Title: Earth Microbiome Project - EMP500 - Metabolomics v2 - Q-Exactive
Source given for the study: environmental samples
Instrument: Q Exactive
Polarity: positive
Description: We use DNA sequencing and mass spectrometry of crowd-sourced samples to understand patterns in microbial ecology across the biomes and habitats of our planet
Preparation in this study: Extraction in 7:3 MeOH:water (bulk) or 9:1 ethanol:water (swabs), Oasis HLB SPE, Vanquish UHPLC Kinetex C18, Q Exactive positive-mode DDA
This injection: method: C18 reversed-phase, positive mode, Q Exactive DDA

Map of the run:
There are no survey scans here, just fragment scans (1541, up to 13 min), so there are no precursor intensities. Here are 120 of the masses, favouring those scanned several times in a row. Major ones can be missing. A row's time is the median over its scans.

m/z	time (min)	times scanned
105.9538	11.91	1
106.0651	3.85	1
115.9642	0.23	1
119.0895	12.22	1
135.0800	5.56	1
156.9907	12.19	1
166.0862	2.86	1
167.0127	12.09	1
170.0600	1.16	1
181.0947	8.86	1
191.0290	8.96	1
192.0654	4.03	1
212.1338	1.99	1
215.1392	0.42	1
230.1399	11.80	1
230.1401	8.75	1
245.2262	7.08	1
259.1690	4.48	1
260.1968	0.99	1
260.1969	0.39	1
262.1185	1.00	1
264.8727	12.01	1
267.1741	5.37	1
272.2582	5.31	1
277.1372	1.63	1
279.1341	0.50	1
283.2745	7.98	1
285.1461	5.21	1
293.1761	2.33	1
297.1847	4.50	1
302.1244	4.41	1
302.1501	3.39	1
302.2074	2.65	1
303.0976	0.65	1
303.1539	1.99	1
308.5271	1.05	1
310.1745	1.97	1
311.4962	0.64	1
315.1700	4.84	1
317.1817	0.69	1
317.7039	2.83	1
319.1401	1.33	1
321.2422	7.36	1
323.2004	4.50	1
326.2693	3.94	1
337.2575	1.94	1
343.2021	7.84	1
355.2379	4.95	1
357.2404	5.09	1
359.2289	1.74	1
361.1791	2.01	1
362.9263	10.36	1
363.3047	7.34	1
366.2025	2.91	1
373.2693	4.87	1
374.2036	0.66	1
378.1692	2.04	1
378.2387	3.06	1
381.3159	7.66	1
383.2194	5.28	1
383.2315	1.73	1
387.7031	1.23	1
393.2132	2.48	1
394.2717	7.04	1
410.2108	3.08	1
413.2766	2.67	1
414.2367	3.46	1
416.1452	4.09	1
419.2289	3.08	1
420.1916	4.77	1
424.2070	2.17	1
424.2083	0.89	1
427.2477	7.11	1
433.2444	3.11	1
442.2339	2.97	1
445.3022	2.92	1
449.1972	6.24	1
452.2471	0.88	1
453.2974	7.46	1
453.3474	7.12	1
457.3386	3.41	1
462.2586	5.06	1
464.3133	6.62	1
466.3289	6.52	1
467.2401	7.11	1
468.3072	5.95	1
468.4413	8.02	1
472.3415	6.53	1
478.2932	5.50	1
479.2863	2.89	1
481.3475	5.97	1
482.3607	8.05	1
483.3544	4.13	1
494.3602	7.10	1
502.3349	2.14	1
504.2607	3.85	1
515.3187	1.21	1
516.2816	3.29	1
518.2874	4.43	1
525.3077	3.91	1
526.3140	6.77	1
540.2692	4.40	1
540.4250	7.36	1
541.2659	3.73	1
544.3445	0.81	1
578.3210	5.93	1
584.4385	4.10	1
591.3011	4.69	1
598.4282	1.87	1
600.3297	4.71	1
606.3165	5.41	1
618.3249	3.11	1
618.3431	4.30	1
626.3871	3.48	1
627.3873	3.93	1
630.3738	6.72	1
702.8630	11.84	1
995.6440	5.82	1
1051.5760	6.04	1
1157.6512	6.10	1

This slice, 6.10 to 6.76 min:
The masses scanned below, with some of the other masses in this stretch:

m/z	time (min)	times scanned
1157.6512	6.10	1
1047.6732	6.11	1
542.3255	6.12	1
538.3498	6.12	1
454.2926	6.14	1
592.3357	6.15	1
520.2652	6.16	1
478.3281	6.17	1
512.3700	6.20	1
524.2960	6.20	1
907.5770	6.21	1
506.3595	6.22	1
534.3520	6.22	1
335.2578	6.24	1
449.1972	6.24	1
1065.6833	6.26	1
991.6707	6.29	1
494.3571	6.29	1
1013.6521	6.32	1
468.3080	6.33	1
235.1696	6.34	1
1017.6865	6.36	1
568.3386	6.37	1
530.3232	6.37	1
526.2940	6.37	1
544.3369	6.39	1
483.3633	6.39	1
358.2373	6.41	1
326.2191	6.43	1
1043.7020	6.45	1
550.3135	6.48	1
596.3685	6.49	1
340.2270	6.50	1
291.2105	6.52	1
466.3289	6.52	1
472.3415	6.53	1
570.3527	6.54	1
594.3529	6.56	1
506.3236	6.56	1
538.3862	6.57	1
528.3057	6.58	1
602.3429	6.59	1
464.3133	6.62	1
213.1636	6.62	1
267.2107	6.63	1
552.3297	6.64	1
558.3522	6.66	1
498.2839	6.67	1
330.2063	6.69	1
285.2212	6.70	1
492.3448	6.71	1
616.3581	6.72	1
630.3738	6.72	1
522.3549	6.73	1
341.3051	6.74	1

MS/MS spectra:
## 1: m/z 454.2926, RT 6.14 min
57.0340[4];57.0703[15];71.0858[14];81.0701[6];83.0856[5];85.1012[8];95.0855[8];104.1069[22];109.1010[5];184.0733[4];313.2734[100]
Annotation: Level 3: LPE 16:0 | C21H44NO7P | [M+H]+.
Peaks: 313.2734 C19H37O3+ | 109.1010 C8H13+ | 95.0855 C7H11+ | 85.1012 C6H13+ | 83.0856 C6H11+ | 81.0701 C6H9+ | 71.0858 C5H11+ | 57.0703 C4H9+ | 57.0340 C3H5O+

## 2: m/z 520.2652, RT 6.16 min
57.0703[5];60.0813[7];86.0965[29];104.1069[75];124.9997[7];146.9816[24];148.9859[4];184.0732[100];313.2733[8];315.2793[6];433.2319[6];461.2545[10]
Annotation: Composition C22H44NNaO9P+; not identified further. Class: Glycerophospholipids.
Peaks: 461.2545 C22H40NO7P+• | 433.2319 C19H39NaO7P+ (loss of C3H5NO2) | 313.2733 C19H37O3+ | 146.9816 C2H5NaO4P+ | 104.1069 C5H14NO+ | 86.0965 C5H12N+ | 60.0813 C3H10N+ | 57.0703 C4H9+

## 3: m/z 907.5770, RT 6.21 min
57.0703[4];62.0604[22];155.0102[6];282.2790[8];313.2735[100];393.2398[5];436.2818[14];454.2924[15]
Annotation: Appears at about the same time as scan 1, and together they fit one molecule, C21H44NO7P, as [M+H]+ there and [2M+H]+ here. So this ion is probably C42H89N2O14P2+.
Peaks: 454.2924 C21H45NO7P+ | 436.2818 C21H43NO6P+ | 313.2735 C19H37O3+ | 282.2790 C18H36NO+ | 155.0102 C3H8O5P+ | 62.0604 C2H8NO+ | 57.0703 C4H9+

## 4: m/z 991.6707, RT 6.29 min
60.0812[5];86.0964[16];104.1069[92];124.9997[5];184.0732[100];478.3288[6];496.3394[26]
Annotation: Composition C48H101N2O14P2+; not identified further. Class: Glycerophospholipids.
Peaks: 496.3394 C24H51NO7P+ | 478.3288 C24H49NO6P+ | 184.0732 C5H15NO4P+ | 124.9997 C2H6O4P+ | 104.1069 C5H14NO+ | 86.0964 C5H12N+ | 60.0812 C3H10N+

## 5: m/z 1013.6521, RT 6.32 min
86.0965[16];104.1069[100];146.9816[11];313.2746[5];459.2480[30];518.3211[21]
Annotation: Composition C48H100N2NaO14P2+; not identified further.
Peaks: 518.3211 C24H50NNaO7P+ | 146.9816 C2H5NaO4P+ | 104.1069 C5H14NO+ | 86.0965 C5H12N+

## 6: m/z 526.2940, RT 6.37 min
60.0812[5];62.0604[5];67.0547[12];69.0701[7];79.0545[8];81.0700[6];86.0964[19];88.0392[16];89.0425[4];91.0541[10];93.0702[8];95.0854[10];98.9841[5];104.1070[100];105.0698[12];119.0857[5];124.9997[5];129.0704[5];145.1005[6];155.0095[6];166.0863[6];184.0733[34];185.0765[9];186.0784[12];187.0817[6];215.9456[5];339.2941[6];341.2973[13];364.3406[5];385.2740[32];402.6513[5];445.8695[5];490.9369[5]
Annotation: Composition C27H45NO7P+; not identified further.
Peaks: 385.2740 C25H37O3+ | 184.0733 C5H15NO4P+ | 166.0863 C9H12NO2+ | 155.0095 C3H8O5P+ | 145.1005 C11H13+ | 129.0704 C10H9+ | 124.9997 C2H6O4P+ | 119.0857 C9H11+ | 105.0698 C8H9+ | 104.1070 C5H14NO+ | 98.9841 H4O4P+ | 95.0854 C7H11+ | 93.0702 C7H9+ | 91.0541 C7H7+ | 88.0392 C3H6NO2+ | 86.0964 C5H12N+ | 81.0700 C6H9+ | 79.0545 C6H7+ | 69.0701 C5H9+ | 67.0547 C5H7+ | 62.0604 C2H8NO+ | 60.0812 C3H10N+

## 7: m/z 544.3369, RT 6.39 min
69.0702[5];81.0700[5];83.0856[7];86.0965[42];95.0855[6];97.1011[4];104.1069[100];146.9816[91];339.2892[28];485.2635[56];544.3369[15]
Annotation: [M+Na]+ of LPC 18:1, C26H52NO7P; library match, given at the level the spectrum supports.
Peaks: 544.3369 C26H52NNaO7P+ precursor | 485.2635 C23H43NaO7P+ (loss of C3H9N) | 339.2892 C21H39O3+ | 146.9816 C2H5NaO4P+ | 104.1069 C5H14NO+ | 97.1011 C7H13+ | 95.0855 C7H11+ | 86.0965 C5H12N+ | 83.0856 C6H11+ | 81.0700 C6H9+

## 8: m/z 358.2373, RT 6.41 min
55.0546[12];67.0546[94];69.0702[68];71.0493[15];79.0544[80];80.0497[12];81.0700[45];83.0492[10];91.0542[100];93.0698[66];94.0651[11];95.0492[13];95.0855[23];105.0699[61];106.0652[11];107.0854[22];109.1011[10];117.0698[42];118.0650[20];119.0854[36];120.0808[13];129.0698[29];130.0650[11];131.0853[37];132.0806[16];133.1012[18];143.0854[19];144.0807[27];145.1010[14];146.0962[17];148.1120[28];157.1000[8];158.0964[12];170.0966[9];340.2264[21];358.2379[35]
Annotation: Composition C22H32NO3+; not identified further.
Peaks: 358.2379 C22H32NO3+ precursor | 340.2264 C22H30NO2+ (loss of H2O) | 170.0966 C12H12N+ | 158.0964 C11H12N+ | 148.1120 C10H14N+ | 146.0962 C10H12N+ | 145.1010 C11H13+ | 144.0807 C10H10N+ | 143.0854 C11H11+ | 133.1012 C10H13+ | 132.0806 C9H10N+ | 131.0853 C10H11+ | 130.0650 C9H8N+ | 129.0698 C10H9+ | 120.0808 C8H10N+ | 119.0854 C9H11+ | 118.0650 C8H8N+ | 117.0698 C9H9+ | 109.1011 C8H13+ | 107.0854 C8H11+ | 106.0652 C7H8N+ | 105.0699 C8H9+ | 95.0855 C7H11+ | 95.0492 C6H7O+ | 94.0651 C6H8N+ | 93.0698 C7H9+ | 91.0542 C7H7+ | 83.0492 C5H7O+ | 81.0700 C6H9+ | 80.0497 C5H6N+ | 79.0544 C6H7+ | 71.0493 C4H7O+ | 69.0702 C5H9+ | 67.0546 C5H7+ | 55.0546 C4H7+

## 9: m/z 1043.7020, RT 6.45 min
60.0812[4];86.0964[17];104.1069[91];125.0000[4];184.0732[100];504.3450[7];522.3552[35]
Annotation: Comes out with scan 7, and the two masses fit one molecule, C26H52NO7P, as [M+Na]+ there and [2M+H]+ here. That would make the ion C52H105N2O14P2+.
Peaks: 504.3450 C26H51NO6P+ | 184.0732 C5H15NO4P+ | 125.0000 C2H6O4P+ | 104.1069 C5H14NO+ | 86.0964 C5H12N+ | 60.0812 C3H10N+

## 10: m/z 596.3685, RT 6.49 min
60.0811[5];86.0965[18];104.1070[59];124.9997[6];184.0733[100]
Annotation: [M+H]+ of LPC 24:6, C32H54NO7P (rule-based lipid annotation). Double-bond position and branching are not determined.
Peaks: 184.0733 C5H15NO4P+ | 124.9997 C2H6O4P+ | 104.1070 C5H14NO+ | 86.0965 C5H12N+ | 60.0811 C3H10N+

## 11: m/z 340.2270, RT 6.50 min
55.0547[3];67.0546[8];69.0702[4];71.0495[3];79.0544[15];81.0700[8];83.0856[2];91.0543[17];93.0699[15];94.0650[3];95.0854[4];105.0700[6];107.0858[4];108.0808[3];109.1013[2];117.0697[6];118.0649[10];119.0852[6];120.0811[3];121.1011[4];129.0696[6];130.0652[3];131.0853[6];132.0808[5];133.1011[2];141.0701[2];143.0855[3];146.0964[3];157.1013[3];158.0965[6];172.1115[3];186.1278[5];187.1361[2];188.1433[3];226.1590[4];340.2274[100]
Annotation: Composition C22H30NO2+; not identified further.
Peaks: 340.2274 C22H30NO2+ precursor | 226.1590 C16H20N+ | 188.1433 C13H18N+ | 187.1361 C13H17N+• | 186.1278 C13H16N+ | 172.1115 C12H14N+ | 158.0965 C11H12N+ | 157.1013 C12H13+ | 146.0964 C10H12N+ | 143.0855 C11H11+ | 141.0701 C11H9+ | 133.1011 C10H13+ | 132.0808 C9H10N+ | 131.0853 C10H11+ | 130.0652 C9H8N+ | 129.0696 C10H9+ | 121.1011 C9H13+ | 120.0811 C8H10N+ | 119.0852 C9H11+ | 118.0649 C8H8N+ | 117.0697 C9H9+ | 109.1013 C8H13+ | 108.0808 C7H10N+ | 107.0858 C8H11+ | 105.0700 C8H9+ | 95.0854 C7H11+ | 94.0650 C6H8N+ | 93.0699 C7H9+ | 91.0543 C7H7+ | 83.0856 C6H11+ | 81.0700 C6H9+ | 79.0544 C6H7+ | 71.0495 C4H7O+ | 69.0702 C5H9+ | 67.0546 C5H7+ | 55.0547 C4H7+

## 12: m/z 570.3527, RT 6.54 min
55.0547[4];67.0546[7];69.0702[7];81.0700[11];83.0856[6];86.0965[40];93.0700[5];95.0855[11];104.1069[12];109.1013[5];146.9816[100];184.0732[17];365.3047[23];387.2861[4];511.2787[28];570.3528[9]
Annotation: Ion C28H54NNaO7P+, likely [M+Na]+ of C28H54NO7P; structure open.
Peaks: 570.3528 C28H54NNaO7P+ precursor | 511.2787 C25H45NaO7P+ (loss of C3H9N) | 387.2861 C23H40NaO3+ | 365.3047 C23H41O3+ | 146.9816 C2H5NaO4P+ | 109.1013 C8H13+ | 104.1069 C5H14NO+ | 95.0855 C7H11+ | 93.0700 C7H9+ | 86.0965 C5H12N+ | 83.0856 C6H11+ | 81.0700 C6H9+ | 69.0702 C5H9+ | 67.0546 C5H7+ | 55.0547 C4H7+

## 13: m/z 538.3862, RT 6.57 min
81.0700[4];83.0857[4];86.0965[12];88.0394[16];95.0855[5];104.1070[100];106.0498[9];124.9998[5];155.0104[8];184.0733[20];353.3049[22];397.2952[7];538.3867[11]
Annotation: Ion C27H57NO7P+, likely [M+H]+ of C27H56NO7P; structure open. Class: Glycerophospholipids.
Peaks: 538.3867 C27H57NO7P+ precursor | 353.3049 C22H41O3+ | 184.0733 C5H15NO4P+ | 155.0104 C3H8O5P+ | 124.9998 C2H6O4P+ | 106.0498 C3H8NO3+ | 104.1070 C5H14NO+ | 95.0855 C7H11+ | 88.0394 C3H6NO2+ | 86.0965 C5H12N+ | 83.0857 C6H11+ | 81.0700 C6H9+

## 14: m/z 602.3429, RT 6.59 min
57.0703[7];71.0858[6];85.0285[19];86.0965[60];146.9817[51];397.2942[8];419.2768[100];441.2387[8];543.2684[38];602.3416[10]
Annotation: A weak lead: PC 20:1;O, C28H54NO9P, [M+Na]+.
Peaks: 602.3416 C28H54NNaO9P+ precursor | 543.2684 C25H45NaO9P+ (loss of C3H9N) | 441.2387 C21H39NaO6P+ | 419.2768 C23H40NaO5+ | 397.2942 C23H41O5+ | 146.9817 C2H5NaO4P+ | 86.0965 C5H12N+ | 85.0285 C4H5O2+ | 71.0858 C5H11+ | 57.0703 C4H9+

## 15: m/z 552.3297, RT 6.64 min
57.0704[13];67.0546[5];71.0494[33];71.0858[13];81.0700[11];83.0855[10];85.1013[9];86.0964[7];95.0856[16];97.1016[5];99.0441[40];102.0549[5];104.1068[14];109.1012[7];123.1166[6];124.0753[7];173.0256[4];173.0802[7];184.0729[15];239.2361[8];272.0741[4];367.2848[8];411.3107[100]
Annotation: Composition C26H51NO9P+; not identified further.
Peaks: 411.3107 C24H43O5+ | 367.2848 C22H39O4+ | 239.2361 C16H31O+ | 184.0729 C5H15NO4P+ | 173.0802 C8H13O4+ | 124.0753 C7H10NO+ | 123.1166 C9H15+ | 109.1012 C8H13+ | 104.1068 C5H14NO+ | 102.0549 C4H8NO2+ | 99.0441 C5H7O2+ | 97.1016 C7H13+ | 95.0856 C7H11+ | 86.0964 C5H12N+ | 85.1013 C6H13+ | 83.0855 C6H11+ | 81.0700 C6H9+ | 71.0858 C5H11+ | 71.0494 C4H7O+ | 67.0546 C5H7+ | 57.0704 C4H9+

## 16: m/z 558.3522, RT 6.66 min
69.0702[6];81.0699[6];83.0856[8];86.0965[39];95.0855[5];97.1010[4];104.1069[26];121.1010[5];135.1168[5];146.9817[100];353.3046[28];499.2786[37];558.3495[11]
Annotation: Ion C27H54NNaO7P+, likely [M+Na]+ of C27H54NO7P; structure open.
Peaks: 558.3495 C27H54NNaO7P+ precursor | 499.2786 C24H45NaO7P+ (loss of C3H9N) | 353.3046 C22H41O3+ | 146.9817 C2H5NaO4P+ | 135.1168 C10H15+ | 121.1010 C9H13+ | 104.1069 C5H14NO+ | 97.1010 C7H13+ | 95.0855 C7H11+ | 86.0965 C5H12N+ | 83.0856 C6H11+ | 81.0699 C6H9+ | 69.0702 C5H9+

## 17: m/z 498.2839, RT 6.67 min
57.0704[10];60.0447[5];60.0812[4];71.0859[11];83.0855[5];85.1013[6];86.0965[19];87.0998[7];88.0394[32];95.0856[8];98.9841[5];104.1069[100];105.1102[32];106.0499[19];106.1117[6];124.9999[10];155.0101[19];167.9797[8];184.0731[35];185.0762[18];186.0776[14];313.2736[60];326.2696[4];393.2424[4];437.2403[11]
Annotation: A weak lead: LPS 16:0, C22H44NO9P, [M+H]+.
Peaks: 326.2696 C19H36NO3+ | 313.2736 C19H37O3+ | 184.0731 C5H15NO4P+ | 155.0101 C3H8O5P+ | 124.9999 C2H6O4P+ | 106.0499 C3H8NO3+ | 104.1069 C5H14NO+ | 98.9841 H4O4P+ | 95.0856 C7H11+ | 88.0394 C3H6NO2+ | 86.0965 C5H12N+ | 85.1013 C6H13+ | 83.0855 C6H11+ | 71.0859 C5H11+ | 60.0812 C3H10N+ | 60.0447 C2H6NO+ | 57.0704 C4H9+

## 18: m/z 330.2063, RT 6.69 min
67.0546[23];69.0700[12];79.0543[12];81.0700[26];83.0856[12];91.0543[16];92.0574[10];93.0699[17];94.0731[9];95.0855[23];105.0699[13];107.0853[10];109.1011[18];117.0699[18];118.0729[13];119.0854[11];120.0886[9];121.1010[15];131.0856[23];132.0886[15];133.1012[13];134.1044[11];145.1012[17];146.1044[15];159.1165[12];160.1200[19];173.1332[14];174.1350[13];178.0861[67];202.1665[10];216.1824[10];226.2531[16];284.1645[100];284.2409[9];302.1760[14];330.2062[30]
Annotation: Best ion formula, uncertain: C20H28NO3+.
Peaks: 330.2062 C20H28NO3+ precursor | 302.1760 C18H24NO3+ (loss of C2H4) | 284.1645 C18H22NO2+ (loss of C2H6O) | 178.0861 C10H12NO2+ | 173.1332 C13H17+ | 159.1165 C12H15+ | 145.1012 C11H13+ | 133.1012 C10H13+ | 131.0856 C10H11+ | 121.1010 C9H13+ | 119.0854 C9H11+ | 117.0699 C9H9+ | 109.1011 C8H13+ | 107.0853 C8H11+ | 105.0699 C8H9+ | 95.0855 C7H11+ | 93.0699 C7H9+ | 91.0543 C7H7+ | 83.0856 C6H11+ | 81.0700 C6H9+ | 79.0543 C6H7+ | 69.0700 C5H9+ | 67.0546 C5H7+
Structure candidates for C20H27NO3 [M+H]+, most likely first: CC12CCC3C(CCC45OC4c4oncc4CC35C)C1CCC2O (0.15) | Trilostane, CC12CCC3C(CCC45OC4C(O)=C(C#N)CC35C)C1CCC2O (0.08) | something else (0.77)

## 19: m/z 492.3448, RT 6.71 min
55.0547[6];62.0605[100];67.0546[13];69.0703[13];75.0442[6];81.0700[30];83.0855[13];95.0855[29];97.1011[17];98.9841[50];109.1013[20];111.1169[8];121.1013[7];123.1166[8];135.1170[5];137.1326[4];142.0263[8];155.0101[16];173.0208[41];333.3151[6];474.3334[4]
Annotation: Best formula C25H50NO6P as [M+H]+; not identified further.
Peaks: 474.3334 C25H49NO5P+ (loss of H2O) | 333.3151 C23H41O+ | 173.0208 C3H10O6P+ | 155.0101 C3H8O5P+ | 142.0263 C2H9NO4P+ | 137.1326 C10H17+ | 135.1170 C10H15+ | 123.1166 C9H15+ | 121.1013 C9H13+ | 111.1169 C8H15+ | 109.1013 C8H13+ | 98.9841 H4O4P+ | 97.1011 C7H13+ | 95.0855 C7H11+ | 83.0855 C6H11+ | 81.0700 C6H9+ | 75.0442 C3H7O2+ | 69.0703 C5H9+ | 67.0546 C5H7+ | 62.0605 C2H8NO+ | 55.0547 C4H7+

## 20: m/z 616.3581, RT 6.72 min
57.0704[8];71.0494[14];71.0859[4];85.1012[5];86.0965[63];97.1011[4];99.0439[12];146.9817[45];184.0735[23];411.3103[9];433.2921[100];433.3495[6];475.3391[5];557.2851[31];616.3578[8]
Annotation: Composition C29H56NNaO9P+; not identified further.
Peaks: 616.3578 C29H56NNaO9P+ precursor | 557.2851 C26H47NaO9P+ (loss of C3H9N) | 475.3391 C27H48NaO5+ | 433.2921 C24H42NaO5+ | 411.3103 C24H43O5+ | 146.9817 C2H5NaO4P+ | 99.0439 C5H7O2+ | 97.1011 C7H13+ | 86.0965 C5H12N+ | 85.1012 C6H13+ | 71.0859 C5H11+ | 71.0494 C4H7O+ | 57.0704 C4H9+

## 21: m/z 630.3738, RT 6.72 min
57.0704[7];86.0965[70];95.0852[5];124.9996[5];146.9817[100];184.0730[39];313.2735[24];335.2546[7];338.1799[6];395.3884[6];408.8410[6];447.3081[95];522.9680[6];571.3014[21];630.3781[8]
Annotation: A weak lead: PC 22:1;O, C30H58NO9P, [M+Na]+.
Peaks: 630.3781 C30H58NNaO9P+ precursor | 571.3014 C27H49NaO9P+ (loss of C3H9N) | 447.3081 C25H44NaO5+ | 395.3884 C26H51O2+ | 335.2546 C19H36NaO3+ | 313.2735 C19H37O3+ | 146.9817 C2H5NaO4P+ | 95.0852 C7H11+ | 86.0965 C5H12N+ | 57.0704 C4H9+

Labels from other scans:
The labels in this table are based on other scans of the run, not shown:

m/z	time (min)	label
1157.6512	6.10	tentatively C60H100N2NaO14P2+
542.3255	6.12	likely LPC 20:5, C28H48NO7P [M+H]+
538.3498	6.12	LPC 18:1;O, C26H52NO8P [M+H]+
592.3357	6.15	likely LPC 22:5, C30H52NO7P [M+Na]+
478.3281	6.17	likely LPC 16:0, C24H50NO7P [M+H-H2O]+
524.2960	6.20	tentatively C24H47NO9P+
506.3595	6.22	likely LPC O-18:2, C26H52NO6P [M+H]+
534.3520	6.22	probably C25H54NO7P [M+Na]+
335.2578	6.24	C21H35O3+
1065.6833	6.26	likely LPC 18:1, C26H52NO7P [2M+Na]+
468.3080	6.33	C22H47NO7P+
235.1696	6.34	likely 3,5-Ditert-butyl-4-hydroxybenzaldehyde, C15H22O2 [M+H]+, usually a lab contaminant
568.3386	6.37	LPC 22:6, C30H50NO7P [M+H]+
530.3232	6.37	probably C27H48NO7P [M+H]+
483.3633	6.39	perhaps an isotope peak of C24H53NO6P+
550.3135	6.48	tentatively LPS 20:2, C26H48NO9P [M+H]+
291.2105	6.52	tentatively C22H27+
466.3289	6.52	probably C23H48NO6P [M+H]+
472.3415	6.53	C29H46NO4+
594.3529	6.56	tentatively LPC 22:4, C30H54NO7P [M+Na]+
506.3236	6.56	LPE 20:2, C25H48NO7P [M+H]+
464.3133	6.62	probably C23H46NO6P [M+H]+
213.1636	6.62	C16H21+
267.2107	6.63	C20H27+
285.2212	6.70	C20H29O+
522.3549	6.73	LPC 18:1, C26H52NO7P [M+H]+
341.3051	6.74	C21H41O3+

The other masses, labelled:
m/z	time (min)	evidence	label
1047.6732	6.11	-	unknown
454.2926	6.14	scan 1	LPE 16:0, C21H44NO7P [M+H]+
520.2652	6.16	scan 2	C22H44NNaO9P+
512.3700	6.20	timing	probably [M+H]+ of the molecule that gives 534.3520 (C25H54NO7P)
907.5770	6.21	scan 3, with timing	probably [2M+H]+ of the molecule that gives 454.2926 (LPE 16:0)
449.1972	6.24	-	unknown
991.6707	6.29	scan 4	C48H101N2O14P2+
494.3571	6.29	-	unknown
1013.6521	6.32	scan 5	C48H100N2NaO14P2+
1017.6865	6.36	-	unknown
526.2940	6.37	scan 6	C27H45NO7P+
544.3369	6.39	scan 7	putatively LPC 18:1, C26H52NO7P [M+Na]+
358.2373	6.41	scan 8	C22H32NO3+
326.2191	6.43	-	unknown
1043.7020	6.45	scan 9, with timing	probably [2M+H]+ of the molecule that gives 544.3369 (putatively LPC 18:1)
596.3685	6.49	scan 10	LPC 24:6, C32H54NO7P [M+H]+
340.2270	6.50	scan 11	C22H30NO2+
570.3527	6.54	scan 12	probably C28H54NO7P [M+Na]+
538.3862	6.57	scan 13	probably C27H56NO7P [M+H]+
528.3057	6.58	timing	probably [M+Na]+ of the molecule that gives 506.3236 (LPE 20:2)
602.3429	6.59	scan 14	tentatively PC 20:1;O, C28H54NO9P [M+Na]+
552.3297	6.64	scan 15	C26H51NO9P+
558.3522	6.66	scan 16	probably C27H54NO7P [M+Na]+
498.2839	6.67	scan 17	tentatively LPS 16:0, C22H44NO9P [M+H]+
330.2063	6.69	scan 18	tentatively C20H28NO3+
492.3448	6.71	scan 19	probably C25H50NO6P [M+H]+
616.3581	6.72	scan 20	C29H56NNaO9P+
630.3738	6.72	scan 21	tentatively PC 22:1;O, C30H58NO9P [M+Na]+

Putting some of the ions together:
- At 6.14 min, 2 masses probably come from one molecule, LPE 16:0 (C21H44NO7P): 454.2926 [M+H]+ and 907.5770 [2M+H]+.
- At 6.22 min, 2 masses probably come from one molecule, C25H54NO7P: 534.3520 [M+Na]+ and 512.3700 [M+H]+.
- At 6.39 min, 2 masses probably come from one molecule, putatively LPC 18:1 (C26H52NO7P): 544.3369 [M+Na]+ and 1043.7020 [2M+H]+.
- At 6.56 min, 2 masses probably come from one molecule, LPE 20:2 (C25H48NO7P): 506.3236 [M+H]+ and 528.3057 [M+Na]+.